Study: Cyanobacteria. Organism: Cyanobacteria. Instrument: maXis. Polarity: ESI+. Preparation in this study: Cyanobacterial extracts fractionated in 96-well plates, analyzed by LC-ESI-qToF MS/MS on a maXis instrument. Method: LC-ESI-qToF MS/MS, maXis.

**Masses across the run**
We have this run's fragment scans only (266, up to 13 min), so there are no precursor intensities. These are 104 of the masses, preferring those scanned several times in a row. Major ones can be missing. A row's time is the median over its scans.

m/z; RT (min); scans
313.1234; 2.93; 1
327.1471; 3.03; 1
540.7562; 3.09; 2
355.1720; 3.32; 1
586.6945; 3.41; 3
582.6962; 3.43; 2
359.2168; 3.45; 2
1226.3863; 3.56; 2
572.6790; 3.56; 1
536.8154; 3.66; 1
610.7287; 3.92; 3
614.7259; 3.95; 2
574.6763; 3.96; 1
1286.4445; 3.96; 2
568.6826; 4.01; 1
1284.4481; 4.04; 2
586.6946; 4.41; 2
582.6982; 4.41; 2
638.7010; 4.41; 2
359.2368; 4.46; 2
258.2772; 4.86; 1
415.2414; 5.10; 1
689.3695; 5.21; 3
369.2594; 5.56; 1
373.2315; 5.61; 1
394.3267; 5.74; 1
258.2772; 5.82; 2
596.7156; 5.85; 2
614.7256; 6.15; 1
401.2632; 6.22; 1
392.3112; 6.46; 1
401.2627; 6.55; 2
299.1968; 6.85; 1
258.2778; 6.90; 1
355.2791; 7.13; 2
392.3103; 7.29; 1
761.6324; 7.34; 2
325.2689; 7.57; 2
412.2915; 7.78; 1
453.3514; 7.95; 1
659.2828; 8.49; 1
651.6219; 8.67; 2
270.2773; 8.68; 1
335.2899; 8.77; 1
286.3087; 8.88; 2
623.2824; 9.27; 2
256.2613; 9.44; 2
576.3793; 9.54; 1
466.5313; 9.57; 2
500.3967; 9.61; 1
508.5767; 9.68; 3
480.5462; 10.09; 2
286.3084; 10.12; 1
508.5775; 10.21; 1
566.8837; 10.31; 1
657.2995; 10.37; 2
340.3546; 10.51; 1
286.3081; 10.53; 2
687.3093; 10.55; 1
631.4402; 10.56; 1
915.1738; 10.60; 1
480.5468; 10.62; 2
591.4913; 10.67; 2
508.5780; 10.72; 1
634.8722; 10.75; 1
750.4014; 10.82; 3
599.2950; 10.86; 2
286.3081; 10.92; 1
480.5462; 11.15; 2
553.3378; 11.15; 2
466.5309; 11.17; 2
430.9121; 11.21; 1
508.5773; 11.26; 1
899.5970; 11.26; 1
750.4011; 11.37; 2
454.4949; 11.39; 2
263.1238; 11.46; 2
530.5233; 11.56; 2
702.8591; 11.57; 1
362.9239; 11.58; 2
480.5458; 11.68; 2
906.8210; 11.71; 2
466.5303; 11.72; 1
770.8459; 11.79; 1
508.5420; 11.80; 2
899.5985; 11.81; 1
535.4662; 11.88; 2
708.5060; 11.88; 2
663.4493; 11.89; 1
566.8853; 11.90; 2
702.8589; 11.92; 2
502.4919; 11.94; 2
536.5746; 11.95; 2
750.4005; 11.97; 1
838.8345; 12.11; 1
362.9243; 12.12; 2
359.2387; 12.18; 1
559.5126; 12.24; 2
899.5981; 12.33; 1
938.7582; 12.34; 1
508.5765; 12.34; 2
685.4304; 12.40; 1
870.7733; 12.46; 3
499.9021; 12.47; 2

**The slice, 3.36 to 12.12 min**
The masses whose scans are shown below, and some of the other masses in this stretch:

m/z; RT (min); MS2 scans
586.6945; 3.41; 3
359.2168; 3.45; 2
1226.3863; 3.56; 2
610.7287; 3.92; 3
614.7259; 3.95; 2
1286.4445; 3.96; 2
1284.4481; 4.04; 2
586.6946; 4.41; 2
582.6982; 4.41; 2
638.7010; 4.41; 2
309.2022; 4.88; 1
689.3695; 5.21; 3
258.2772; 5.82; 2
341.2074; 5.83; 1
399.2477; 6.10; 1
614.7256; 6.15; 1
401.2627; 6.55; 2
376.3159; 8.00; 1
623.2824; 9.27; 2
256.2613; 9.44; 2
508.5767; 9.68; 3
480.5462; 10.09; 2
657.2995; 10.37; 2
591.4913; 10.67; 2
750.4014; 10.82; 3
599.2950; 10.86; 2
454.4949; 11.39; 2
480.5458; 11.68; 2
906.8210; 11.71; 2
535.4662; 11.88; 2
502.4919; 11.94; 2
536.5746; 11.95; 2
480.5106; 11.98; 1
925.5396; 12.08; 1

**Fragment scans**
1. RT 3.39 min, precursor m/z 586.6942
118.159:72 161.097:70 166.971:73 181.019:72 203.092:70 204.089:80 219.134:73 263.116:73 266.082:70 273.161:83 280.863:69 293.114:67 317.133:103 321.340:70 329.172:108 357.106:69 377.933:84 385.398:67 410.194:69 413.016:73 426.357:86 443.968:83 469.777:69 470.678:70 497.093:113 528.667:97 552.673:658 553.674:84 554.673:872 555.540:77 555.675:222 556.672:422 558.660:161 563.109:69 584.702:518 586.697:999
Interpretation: Reads as inorganic or metal-containing ion. A better scan would help confirm this.

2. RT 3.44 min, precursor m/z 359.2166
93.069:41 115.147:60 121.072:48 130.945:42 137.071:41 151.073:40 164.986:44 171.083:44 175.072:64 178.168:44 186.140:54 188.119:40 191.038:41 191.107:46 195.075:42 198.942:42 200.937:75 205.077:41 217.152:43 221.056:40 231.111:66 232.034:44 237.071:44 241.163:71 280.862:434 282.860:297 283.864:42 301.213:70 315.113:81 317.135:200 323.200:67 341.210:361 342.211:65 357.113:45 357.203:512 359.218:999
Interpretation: Best ion formula, uncertain: C20H32NaO4+. Another ion of the same compound would help confirm this.

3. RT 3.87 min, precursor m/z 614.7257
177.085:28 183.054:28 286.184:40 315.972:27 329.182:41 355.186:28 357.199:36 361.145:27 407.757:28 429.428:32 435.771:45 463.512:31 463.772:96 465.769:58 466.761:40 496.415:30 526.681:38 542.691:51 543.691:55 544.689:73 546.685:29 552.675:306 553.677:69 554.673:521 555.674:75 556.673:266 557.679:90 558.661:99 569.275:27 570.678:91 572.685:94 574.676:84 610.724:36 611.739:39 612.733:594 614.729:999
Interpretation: Reads as inorganic or metal-containing ion.

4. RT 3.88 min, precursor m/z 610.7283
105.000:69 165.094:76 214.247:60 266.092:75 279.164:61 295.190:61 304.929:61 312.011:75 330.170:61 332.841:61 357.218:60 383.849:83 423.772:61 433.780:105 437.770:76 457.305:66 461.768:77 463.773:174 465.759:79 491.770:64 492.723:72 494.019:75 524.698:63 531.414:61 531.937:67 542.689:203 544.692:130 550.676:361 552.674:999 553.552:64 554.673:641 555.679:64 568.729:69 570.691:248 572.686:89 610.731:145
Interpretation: Reads as inorganic or metal-containing ion. A better scan would help confirm this.

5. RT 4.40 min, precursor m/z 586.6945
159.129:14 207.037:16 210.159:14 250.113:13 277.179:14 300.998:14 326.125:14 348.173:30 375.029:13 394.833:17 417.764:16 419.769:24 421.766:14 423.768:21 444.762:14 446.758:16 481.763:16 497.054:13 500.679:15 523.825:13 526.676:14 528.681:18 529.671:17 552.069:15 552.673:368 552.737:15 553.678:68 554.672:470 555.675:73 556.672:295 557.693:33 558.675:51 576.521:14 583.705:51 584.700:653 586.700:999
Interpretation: Reads as inorganic or metal-containing ion.

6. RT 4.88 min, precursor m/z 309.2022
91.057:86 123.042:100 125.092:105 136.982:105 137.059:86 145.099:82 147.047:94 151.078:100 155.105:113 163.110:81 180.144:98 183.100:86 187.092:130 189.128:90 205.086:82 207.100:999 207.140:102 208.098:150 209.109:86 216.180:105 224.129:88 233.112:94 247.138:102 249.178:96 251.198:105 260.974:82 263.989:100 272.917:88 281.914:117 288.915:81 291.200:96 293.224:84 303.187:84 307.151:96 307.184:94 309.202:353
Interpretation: Ion C16H30NaO4+, likely [M+Na]+ of C16H30O4; structure open. A better scan would help confirm this.
Fragment ions: m/z 123.042 C5H8NaO2+ | m/z 125.092 C6H14NaO+ | m/z 137.059 C8H9O2+ | m/z 155.105 C7H16NaO2+ | m/z 189.128 C13H17O+ | m/z 207.100 C10H16NaO3+ | m/z 207.140 C13H19O2+ | m/z 309.202 C16H30NaO4+ precursor

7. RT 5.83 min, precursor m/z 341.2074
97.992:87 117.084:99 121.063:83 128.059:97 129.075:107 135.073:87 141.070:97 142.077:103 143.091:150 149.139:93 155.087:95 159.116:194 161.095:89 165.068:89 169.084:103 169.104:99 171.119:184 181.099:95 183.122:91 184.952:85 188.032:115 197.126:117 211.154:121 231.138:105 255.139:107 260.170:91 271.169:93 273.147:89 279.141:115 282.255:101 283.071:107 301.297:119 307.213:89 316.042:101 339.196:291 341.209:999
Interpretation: Best ion formula, uncertain: C20H30NaO3+. Another ion of the same compound would help confirm this.

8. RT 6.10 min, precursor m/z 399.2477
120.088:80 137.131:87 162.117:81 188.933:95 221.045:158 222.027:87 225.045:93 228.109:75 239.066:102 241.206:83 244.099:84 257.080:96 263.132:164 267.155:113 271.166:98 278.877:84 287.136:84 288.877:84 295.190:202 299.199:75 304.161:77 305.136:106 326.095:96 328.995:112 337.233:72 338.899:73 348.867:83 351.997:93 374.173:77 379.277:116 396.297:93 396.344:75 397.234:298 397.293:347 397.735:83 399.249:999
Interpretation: Best ion formula, uncertain: C18H40O7P+. A better scan would help confirm this.

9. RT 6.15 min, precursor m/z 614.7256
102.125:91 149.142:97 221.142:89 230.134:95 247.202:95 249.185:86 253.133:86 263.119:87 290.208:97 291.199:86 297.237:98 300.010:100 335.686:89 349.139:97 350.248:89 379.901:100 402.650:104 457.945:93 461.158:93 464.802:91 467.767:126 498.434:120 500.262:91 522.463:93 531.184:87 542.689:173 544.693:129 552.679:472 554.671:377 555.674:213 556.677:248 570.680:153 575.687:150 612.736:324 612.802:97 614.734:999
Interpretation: Reads as inorganic or metal-containing ion. A better scan would help confirm this.

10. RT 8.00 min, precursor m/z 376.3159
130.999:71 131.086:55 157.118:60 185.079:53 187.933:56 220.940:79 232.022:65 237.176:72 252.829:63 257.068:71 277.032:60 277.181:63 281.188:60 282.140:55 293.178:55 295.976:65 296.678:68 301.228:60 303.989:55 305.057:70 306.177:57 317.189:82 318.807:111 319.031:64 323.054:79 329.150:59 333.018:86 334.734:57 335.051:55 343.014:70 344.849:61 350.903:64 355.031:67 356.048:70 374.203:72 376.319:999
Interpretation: Best ion formula, uncertain: C22H43NNaO2+. Another ion of the same compound would help confirm this.

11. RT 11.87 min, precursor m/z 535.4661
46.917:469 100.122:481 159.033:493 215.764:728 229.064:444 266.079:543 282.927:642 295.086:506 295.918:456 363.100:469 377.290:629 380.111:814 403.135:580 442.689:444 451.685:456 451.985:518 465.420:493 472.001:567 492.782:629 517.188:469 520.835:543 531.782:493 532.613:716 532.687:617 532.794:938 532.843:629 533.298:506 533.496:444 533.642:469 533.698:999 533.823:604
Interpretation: Best ion formula, uncertain: C32H64NaO4+. Another ion of the same compound would help confirm this.

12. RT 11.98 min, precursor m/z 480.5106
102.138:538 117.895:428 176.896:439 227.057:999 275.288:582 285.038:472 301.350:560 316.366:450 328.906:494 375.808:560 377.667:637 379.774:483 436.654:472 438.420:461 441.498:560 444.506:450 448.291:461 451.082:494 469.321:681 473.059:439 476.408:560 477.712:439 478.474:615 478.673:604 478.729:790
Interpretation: Best ion formula, uncertain: C32H66NO+. A better scan would help confirm this.

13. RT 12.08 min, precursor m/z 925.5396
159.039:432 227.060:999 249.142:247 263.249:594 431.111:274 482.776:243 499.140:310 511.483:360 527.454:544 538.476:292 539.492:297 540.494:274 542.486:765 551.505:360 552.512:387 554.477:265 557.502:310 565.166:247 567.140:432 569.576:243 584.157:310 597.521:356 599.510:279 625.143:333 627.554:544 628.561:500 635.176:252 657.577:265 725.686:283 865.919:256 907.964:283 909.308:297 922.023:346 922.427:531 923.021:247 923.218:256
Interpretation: Best ion formula, uncertain: C55H74N4NaO7+. Another ion of the same compound would help confirm this.

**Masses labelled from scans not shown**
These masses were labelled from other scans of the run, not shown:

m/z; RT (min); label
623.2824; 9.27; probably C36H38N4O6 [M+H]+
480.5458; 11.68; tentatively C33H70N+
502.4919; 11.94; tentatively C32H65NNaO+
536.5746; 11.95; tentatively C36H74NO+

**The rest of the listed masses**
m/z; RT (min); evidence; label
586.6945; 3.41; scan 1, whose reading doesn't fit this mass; unknown
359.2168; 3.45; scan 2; tentatively C20H32NaO4+
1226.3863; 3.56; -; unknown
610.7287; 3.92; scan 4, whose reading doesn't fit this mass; unknown
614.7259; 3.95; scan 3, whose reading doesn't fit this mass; unknown
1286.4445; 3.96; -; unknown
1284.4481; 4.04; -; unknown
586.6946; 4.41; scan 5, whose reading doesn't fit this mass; unknown
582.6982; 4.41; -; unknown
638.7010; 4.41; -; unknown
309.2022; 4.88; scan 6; probably C16H30O4 [M+Na]+
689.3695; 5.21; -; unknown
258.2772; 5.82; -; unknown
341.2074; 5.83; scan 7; tentatively C20H30NaO3+
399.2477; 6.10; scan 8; tentatively C18H40O7P+
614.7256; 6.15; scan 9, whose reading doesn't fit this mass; unknown
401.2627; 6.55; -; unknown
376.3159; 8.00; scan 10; tentatively C22H43NNaO2+
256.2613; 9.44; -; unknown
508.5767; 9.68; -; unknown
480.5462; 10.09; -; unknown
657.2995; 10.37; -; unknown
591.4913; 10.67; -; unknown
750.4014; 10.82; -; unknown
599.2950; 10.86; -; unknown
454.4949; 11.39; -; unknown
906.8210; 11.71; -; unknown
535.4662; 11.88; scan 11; tentatively C32H64NaO4+
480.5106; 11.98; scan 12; tentatively C32H66NO+
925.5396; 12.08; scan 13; tentatively C55H74N4NaO7+